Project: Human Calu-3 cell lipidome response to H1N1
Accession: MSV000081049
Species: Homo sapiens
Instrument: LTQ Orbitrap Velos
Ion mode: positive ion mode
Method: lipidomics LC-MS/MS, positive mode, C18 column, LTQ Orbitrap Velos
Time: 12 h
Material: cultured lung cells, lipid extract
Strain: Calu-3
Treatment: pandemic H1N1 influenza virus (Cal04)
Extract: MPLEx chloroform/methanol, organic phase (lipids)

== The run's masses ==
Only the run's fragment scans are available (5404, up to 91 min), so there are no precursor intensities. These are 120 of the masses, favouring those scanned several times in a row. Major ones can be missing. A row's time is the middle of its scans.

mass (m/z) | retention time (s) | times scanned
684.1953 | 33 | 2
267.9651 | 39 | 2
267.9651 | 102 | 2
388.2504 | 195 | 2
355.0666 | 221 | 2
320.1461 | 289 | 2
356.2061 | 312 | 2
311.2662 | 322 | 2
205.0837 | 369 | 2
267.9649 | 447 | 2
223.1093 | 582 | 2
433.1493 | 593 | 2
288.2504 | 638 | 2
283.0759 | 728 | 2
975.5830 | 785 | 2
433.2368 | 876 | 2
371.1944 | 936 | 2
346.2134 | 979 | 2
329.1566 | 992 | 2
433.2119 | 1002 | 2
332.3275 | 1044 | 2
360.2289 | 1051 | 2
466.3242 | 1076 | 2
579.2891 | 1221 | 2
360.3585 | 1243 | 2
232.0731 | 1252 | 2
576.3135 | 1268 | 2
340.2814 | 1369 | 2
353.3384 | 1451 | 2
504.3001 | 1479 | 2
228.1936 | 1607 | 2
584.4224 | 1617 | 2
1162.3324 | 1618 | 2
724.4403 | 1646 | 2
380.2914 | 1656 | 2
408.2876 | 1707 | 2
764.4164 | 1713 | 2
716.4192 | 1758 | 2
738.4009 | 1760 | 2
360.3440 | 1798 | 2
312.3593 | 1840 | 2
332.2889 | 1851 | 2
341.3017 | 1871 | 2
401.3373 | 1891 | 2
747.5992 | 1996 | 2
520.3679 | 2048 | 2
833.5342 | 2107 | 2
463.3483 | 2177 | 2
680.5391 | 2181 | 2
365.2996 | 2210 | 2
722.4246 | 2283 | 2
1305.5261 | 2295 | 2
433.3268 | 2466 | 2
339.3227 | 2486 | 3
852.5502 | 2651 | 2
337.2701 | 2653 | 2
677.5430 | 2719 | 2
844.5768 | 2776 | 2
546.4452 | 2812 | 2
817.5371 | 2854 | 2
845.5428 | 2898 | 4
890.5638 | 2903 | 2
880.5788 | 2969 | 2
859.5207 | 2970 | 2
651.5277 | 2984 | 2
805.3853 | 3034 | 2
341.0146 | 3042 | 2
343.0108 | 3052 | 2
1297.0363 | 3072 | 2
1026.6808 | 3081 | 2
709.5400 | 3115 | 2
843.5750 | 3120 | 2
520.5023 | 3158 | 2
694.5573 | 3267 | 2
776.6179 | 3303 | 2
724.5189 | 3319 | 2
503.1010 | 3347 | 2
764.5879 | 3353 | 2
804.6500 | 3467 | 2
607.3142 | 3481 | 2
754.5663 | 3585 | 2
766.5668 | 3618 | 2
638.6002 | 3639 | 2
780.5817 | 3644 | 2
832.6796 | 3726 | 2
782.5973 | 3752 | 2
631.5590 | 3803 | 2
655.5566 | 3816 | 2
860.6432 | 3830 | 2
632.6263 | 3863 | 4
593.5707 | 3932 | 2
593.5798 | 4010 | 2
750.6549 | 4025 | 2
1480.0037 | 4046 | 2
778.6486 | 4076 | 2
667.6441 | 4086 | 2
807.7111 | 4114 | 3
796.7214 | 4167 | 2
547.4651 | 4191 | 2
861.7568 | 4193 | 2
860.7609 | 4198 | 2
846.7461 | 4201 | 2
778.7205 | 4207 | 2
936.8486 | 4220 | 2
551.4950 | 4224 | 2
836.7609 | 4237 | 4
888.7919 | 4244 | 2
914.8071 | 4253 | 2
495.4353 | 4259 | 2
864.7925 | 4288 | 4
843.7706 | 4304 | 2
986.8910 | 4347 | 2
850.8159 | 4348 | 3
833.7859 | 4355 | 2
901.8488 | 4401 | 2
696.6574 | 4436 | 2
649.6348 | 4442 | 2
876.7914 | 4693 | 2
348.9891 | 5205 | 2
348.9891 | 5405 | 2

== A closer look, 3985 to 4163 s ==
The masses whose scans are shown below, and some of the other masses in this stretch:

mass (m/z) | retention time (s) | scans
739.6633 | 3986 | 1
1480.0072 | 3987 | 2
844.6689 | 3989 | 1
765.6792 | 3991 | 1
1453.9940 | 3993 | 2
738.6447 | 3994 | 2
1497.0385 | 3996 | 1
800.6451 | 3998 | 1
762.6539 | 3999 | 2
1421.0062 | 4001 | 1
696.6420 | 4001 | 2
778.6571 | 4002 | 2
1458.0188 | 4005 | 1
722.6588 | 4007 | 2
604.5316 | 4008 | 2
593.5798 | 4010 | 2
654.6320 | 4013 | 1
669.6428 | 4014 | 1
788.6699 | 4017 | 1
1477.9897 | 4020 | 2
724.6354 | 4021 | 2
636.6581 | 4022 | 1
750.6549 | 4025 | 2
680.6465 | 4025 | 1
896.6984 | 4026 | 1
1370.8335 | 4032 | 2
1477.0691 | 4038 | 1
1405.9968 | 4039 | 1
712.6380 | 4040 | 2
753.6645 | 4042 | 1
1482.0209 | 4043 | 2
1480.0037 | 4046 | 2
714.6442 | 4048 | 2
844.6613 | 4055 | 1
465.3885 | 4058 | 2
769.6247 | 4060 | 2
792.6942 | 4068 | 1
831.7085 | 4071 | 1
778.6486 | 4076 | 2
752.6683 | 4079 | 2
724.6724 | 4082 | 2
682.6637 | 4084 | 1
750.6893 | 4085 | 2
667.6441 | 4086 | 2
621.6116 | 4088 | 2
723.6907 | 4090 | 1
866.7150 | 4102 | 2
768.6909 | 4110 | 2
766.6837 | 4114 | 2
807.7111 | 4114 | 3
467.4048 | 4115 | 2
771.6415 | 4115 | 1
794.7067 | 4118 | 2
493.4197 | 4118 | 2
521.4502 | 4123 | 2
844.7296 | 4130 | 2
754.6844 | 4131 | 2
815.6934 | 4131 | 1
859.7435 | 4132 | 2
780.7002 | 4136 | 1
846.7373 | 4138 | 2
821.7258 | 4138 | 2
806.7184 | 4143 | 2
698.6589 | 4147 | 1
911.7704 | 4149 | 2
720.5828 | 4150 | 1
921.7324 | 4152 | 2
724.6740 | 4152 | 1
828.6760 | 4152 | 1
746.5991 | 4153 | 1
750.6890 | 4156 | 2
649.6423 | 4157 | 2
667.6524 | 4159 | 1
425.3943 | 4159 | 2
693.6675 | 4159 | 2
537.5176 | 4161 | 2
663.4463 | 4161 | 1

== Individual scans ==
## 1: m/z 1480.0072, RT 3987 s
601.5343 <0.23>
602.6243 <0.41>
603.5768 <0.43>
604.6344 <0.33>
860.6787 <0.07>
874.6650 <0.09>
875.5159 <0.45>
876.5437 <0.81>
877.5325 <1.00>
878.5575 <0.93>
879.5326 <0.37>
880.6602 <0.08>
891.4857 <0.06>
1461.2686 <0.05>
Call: Best ion formula, uncertain: C81H150NaO17P2+. A better scan would help confirm this. Some main peaks are unassigned, so the spectrum may be mixed.

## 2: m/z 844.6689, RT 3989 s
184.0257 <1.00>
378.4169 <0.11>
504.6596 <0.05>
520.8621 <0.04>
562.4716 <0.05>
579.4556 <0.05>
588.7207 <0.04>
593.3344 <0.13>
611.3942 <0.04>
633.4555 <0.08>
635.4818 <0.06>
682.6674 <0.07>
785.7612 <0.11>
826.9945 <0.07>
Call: Best ion formula, uncertain: C48H95NO8P+. A better scan would help confirm this. Estimated probability 0.66.
Peak formulas, by exact mass: 184.0257: C8H9O3P+•

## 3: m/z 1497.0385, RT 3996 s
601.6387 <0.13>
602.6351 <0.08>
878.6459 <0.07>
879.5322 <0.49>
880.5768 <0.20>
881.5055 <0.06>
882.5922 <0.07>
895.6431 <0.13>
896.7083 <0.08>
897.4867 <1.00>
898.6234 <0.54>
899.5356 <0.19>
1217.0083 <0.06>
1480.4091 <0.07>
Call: Best ion formula, uncertain: C83H152NO17P2+. Some main peaks are unassigned, so the spectrum may be mixed.

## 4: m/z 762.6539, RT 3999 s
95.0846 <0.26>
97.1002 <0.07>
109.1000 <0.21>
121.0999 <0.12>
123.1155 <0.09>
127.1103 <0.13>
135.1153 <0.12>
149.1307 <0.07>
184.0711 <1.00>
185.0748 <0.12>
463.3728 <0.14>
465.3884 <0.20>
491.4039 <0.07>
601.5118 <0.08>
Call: Fragments with one fitting formula: 149.1307 C11H17+, 135.1153 C10H15+, 127.1103 C8H15O+, 123.1155 C9H15+, 121.0999 C9H13+, 109.1000 C8H13+, 97.1002 C7H13+, 95.0846 C7H11+.

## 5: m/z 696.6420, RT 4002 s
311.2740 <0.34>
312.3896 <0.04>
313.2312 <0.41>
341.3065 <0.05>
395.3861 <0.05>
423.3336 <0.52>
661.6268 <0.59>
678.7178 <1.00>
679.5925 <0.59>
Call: Ion formula C43H86NO5+; adduct and structure open. A better scan would help confirm this. Some main peaks are unassigned, so the spectrum may be mixed.

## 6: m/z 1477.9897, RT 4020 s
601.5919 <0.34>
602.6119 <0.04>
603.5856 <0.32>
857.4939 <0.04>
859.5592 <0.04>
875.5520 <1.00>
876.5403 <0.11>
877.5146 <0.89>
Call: Best ion formula, uncertain: C81H148NaO17P2+. A better scan would help confirm this. Some main peaks are unassigned, so the spectrum may be mixed.

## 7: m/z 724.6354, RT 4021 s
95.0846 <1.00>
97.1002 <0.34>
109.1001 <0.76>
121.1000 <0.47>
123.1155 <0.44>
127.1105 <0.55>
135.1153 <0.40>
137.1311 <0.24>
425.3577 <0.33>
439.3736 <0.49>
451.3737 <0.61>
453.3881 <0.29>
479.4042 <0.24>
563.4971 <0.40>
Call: Lipid: TG 41:1 (C44H82O6, [M+NH4]+). Sum composition; the individual chains are not resolved.
Peak formulas, by exact mass: 563.4971: C36H67O4+ (loss of C8H19NO2) | 479.4042: C30H55O4+ | 453.3881: C28H53O4+ | 451.3737: C28H51O4+ | 439.3736: C27H51O4+ | 425.3577: C26H49O4+ | 137.1311: C10H17+ | 135.1153: C10H15+ | 127.1105: C8H15O+ | 123.1155: C9H15+ | 121.1000: C9H13+ | 109.1001: C8H13+ | 97.1002: C7H13+ | 95.0846: C7H11+

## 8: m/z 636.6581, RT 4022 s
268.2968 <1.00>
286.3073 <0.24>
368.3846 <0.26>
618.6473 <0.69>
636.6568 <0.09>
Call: Ion C42H86NO2+, likely [M+H]+ of C42H85NO2; structure open. Estimated probability 1.00.
Peak formulas, by exact mass: 636.6568: C42H86NO2+ precursor | 618.6473: C42H84NO+ (loss of H2O) | 368.3846: C24H50NO+ | 286.3073: C18H40NO+ | 268.2968: C18H38N+

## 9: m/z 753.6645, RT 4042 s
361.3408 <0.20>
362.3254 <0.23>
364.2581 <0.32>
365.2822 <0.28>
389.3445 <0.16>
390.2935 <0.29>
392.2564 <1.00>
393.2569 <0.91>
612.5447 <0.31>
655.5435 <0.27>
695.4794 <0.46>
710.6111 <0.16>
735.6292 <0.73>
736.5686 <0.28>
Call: Ion formula C45H89N2O6+; adduct and structure open. Another ion of the same compound would help confirm this.

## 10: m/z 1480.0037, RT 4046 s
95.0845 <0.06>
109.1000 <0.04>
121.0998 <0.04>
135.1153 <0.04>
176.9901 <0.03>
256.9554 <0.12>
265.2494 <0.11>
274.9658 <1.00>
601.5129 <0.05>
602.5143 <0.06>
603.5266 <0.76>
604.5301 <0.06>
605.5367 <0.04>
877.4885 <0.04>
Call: Ion C81H150NaO17P2+, likely [M+Na]+ of C81H150O17P2; structure open. Estimated probability 0.74.
Peak formulas, by exact mass: 274.9658: C3H10NaO9P2+ | 265.2494: C18H33O+ | 256.9554: C3H8NaO8P2+ | 121.0998: C9H13+ | 95.0845: C7H11+

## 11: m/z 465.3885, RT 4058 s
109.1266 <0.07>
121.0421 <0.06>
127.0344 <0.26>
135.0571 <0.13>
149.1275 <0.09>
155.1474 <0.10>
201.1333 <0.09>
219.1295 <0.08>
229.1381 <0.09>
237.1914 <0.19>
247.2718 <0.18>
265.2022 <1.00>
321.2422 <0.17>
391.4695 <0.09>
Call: Ion formula C29H53O4+; adduct and structure open. A better scan would help confirm this. Some main peaks are unassigned, so the spectrum may be mixed.

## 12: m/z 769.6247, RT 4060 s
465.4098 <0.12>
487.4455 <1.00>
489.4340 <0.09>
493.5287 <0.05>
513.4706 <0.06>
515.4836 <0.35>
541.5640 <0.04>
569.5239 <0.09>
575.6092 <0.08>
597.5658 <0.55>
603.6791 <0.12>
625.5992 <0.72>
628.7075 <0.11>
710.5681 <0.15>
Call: Best ion formula, uncertain: C47H86NaO6+. A better scan would help confirm this.

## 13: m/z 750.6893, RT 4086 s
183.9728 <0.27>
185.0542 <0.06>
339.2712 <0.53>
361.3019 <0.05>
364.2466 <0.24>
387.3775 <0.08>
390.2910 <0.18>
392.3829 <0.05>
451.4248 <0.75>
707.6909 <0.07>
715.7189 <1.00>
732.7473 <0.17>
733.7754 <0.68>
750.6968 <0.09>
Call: Best ion formula, uncertain: C47H92NO5+. Some main peaks are unassigned, so the spectrum may be mixed.

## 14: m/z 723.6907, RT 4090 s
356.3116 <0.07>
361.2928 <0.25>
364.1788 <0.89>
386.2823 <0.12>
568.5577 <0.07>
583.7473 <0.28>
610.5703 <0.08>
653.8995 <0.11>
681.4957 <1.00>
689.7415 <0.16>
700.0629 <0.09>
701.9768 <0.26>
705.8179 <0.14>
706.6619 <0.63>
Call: Best ion formula, uncertain: C45H91N2O4+.

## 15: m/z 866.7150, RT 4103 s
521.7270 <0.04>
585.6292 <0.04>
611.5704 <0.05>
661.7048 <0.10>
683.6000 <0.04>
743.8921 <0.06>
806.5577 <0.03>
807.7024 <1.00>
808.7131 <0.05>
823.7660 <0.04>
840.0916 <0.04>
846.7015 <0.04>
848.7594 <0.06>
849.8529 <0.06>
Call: Ion formula C55H96NO6+; adduct and structure open. Estimated probability 0.91. Likely class: Glycerolipids.
Peak formulas, by exact mass: 807.7024: C53H93NO4+• | 611.5704: C42H75O2+

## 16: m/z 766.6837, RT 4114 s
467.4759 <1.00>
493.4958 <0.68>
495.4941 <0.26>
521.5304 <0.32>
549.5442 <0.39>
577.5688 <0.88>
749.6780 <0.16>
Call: Ion formula C47H92NO6+; adduct and structure open. A better scan would help confirm this.

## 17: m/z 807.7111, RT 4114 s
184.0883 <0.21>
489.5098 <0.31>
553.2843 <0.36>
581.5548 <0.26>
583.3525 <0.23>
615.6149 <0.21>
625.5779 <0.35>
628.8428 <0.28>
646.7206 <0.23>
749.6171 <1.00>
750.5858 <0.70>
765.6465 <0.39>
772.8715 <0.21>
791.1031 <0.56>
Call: Ion formula C49H95N2O6+; adduct and structure open. Another ion of the same compound would help confirm this. Some main peaks are unassigned, so the spectrum may be mixed.

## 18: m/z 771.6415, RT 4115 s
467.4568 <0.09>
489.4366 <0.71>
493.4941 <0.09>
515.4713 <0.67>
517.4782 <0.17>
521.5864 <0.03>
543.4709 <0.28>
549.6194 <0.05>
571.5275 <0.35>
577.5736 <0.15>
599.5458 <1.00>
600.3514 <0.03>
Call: Best ion formula, uncertain: C47H88NaO6+. Another ion of the same compound would help confirm this.

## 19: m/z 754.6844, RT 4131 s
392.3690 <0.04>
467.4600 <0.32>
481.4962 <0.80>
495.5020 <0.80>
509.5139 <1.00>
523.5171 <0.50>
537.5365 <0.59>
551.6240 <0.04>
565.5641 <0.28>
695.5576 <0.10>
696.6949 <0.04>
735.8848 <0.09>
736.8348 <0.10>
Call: Best ion formula, uncertain: C46H92NO6+.

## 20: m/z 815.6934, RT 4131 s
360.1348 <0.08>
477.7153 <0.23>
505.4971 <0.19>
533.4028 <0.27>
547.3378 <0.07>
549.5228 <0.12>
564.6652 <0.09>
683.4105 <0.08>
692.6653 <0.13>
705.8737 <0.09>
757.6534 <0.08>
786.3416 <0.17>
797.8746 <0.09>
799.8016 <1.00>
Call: Best ion formula, uncertain: C47H96N2O6P+.

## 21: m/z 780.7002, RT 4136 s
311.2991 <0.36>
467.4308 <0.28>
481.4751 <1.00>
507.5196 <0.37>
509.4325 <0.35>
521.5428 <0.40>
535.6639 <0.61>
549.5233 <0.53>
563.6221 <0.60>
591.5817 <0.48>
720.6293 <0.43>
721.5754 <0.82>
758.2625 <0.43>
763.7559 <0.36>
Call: Best ion formula, uncertain: C48H94NO6+.

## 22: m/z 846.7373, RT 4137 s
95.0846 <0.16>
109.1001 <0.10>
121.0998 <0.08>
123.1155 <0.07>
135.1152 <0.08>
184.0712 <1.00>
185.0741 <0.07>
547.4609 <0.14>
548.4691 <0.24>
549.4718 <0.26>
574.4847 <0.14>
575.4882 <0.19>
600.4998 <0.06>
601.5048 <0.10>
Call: Fragments with one fitting formula: 135.1152 C10H15+, 123.1155 C9H15+, 121.0998 C9H13+, 109.1001 C8H13+, 95.0846 C7H11+.

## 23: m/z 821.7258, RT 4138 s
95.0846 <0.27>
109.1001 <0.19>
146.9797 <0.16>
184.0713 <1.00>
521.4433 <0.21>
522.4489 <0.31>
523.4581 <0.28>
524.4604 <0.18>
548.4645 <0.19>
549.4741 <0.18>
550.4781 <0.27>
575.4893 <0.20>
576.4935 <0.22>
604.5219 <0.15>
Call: Fragments with one fitting formula: 109.1001 C8H13+, 95.0846 C7H11+.

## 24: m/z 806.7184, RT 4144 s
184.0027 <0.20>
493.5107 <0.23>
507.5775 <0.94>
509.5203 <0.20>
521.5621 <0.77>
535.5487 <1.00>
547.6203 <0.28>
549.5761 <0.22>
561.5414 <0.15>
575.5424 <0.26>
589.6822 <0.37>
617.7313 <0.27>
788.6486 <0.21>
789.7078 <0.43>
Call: Ion formula C50H96NO6+; adduct and structure open. A better scan would help confirm this.

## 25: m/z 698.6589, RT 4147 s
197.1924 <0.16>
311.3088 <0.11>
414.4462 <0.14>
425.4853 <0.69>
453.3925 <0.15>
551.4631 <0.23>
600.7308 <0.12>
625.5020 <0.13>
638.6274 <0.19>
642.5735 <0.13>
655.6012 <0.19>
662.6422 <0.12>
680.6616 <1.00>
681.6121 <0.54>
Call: Best ion formula, uncertain: C43H88NO5+.

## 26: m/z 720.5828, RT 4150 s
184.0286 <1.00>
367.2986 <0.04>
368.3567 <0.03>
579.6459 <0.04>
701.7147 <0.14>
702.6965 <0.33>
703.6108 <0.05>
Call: Best ion formula, uncertain: C40H83NO7P+.

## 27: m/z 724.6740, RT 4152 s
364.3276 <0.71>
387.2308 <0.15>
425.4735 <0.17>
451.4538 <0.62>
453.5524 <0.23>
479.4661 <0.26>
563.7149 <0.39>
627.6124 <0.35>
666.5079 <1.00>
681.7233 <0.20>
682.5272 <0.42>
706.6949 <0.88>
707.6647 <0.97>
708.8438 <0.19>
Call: Best ion formula, uncertain: C45H90NO5+. Some main peaks are unassigned, so the spectrum may be mixed.

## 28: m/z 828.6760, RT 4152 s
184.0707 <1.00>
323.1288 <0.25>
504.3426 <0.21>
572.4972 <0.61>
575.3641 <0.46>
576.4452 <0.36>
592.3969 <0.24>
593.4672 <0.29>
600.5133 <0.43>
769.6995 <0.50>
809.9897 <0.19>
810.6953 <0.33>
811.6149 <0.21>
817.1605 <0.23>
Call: Level 3: PC O-40:2 | C48H94NO7P | [M+H]+.
Peak formulas, by exact mass: 184.0707: C5H15NO4P+

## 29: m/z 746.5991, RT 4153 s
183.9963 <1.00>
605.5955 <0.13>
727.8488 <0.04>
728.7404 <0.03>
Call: Best ion formula, uncertain: C42H85NO7P+. A better scan would help confirm this.

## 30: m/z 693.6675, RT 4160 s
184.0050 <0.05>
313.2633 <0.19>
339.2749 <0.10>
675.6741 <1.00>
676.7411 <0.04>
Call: Best ion formula, uncertain: C45H89O4+. A better scan would help confirm this. Some main peaks are unassigned, so the spectrum may be mixed.

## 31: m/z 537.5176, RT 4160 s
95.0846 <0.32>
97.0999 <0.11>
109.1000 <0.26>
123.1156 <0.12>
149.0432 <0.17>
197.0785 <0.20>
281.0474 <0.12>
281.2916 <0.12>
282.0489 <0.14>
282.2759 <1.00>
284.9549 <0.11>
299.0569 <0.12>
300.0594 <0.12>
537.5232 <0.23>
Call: Fragments with one fitting formula: 149.0432 C5H9O5+, 123.1156 C9H15+, 109.1000 C8H13+, 97.0999 C7H13+, 95.0846 C7H11+.

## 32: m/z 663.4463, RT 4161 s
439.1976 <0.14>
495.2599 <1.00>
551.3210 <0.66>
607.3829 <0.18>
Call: [M+H]+ of C42H63O4P, probably Tris(2,4-di-tert-butylphenyl)phosphate, CC(C)(C)c1ccc(OP(=O)(Oc2ccc(C(C)(C)C)cc2C(C)(C)C)Oc2ccc(C(C)(C)C)cc2C(C)(C)C)c(C(C)(C)C)c1. Estimated probability 0.80.
Peak formulas, by exact mass: 607.3829: C38H56O4P+ (loss of C4H8) | 551.3210: C34H48O4P+ (loss of C8H16) | 495.2599: C30H40O4P+ (loss of C12H24) | 439.1976: C26H32O4P+
Possible structures for C42H63O4P [M+H]+ (probability): Tris(2,4-di-tert-butylphenyl)phosphate, CC(C)(C)c1ccc(OP(=O)(Oc2ccc(C(C)(C)C)cc2C(C)(C)C)Oc2ccc(C(C)(C)C)cc2C(C)(C)C)c(C(C)(C)C)c1 0.80 | tris(3,5-ditert-butylphenyl) phosphate, CC(C)(C)c1cc(OP(=O)(Oc2cc(C(C)(C)C)cc(C(C)(C)C)c2)Oc2cc(C(C)(C)C)cc(C(C)(C)C)c2)cc(C(C)(C)C)c1 0.04 | not listed 0.16

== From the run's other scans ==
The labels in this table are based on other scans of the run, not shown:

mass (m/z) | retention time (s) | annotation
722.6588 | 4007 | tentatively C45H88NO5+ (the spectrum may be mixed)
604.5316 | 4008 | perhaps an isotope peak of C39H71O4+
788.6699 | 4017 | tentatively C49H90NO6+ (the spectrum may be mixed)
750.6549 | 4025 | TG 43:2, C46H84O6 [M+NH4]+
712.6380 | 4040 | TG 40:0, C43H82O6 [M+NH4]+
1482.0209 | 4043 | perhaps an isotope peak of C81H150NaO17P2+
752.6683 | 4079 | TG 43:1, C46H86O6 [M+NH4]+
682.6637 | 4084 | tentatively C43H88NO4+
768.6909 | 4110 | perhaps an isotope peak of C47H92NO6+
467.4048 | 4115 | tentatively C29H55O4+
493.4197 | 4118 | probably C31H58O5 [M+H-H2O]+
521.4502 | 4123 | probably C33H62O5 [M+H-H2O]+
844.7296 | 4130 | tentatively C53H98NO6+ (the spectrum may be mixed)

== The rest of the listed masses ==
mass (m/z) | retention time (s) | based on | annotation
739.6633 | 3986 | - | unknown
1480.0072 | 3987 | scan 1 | tentatively C81H150NaO17P2+ (the spectrum may be mixed)
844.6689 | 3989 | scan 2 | tentatively C48H95NO8P+
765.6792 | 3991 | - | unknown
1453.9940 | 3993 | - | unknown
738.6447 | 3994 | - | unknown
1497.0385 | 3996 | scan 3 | tentatively C83H152NO17P2+ (the spectrum may be mixed)
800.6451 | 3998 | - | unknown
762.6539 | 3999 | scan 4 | unknown
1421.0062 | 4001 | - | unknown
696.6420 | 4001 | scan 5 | probably C43H86NO5+ (the spectrum may be mixed)
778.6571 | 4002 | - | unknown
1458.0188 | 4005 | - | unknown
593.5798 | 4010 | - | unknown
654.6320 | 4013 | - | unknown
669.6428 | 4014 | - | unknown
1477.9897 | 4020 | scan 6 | tentatively C81H148NaO17P2+ (the spectrum may be mixed)
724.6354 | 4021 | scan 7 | TG 41:1, C44H82O6 [M+NH4]+
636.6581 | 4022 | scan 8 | probably C42H85NO2 [M+H]+
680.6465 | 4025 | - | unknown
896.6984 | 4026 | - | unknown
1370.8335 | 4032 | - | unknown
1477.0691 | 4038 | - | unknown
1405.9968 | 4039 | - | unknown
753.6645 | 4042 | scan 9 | probably C45H89N2O6+
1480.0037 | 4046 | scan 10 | probably C81H150O17P2 [M+Na]+
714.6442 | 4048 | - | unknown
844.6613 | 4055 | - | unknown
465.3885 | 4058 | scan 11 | probably C29H53O4+ (the spectrum may be mixed)
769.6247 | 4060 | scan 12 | tentatively C47H86NaO6+
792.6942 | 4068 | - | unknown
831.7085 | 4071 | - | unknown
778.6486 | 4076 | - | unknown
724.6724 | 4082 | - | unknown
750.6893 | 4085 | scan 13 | tentatively C47H92NO5+ (the spectrum may be mixed)
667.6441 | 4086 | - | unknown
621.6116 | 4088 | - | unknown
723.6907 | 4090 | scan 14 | tentatively C45H91N2O4+
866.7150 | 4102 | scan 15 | C55H96NO6+
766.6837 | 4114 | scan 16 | probably C47H92NO6+
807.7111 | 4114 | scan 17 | probably C49H95N2O6+ (the spectrum may be mixed)
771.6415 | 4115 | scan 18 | tentatively C47H88NaO6+
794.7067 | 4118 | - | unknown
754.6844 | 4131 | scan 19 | tentatively C46H92NO6+
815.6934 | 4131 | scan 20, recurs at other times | tentatively C47H96N2O6P+ (perhaps background, or a peak's tail)
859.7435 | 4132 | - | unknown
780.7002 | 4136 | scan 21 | tentatively C48H94NO6+
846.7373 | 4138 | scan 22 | unknown
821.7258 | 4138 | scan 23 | unknown
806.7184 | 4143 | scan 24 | probably C50H96NO6+
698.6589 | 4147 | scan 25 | tentatively C43H88NO5+
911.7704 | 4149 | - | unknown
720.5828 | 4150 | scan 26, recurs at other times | tentatively C40H83NO7P+ (perhaps background, or a peak's tail)
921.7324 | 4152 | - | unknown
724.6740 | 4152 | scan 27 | tentatively C45H90NO5+ (the spectrum may be mixed)
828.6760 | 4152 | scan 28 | PC O-40:2, C48H94NO7P [M+H]+
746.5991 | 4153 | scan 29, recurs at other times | tentatively C42H85NO7P+ (perhaps background, or a peak's tail)
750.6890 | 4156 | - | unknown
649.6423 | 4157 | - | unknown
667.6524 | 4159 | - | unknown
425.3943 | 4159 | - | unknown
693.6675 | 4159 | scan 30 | tentatively C45H89O4+ (the spectrum may be mixed)
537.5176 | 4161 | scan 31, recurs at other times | unknown (perhaps background, or a peak's tail)
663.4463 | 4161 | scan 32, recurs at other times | likely Tris(2,4-di-tert-butylphenyl)phosphate, C42H63O4P [M+H]+, usually a lab contaminant (perhaps background, or a peak's tail)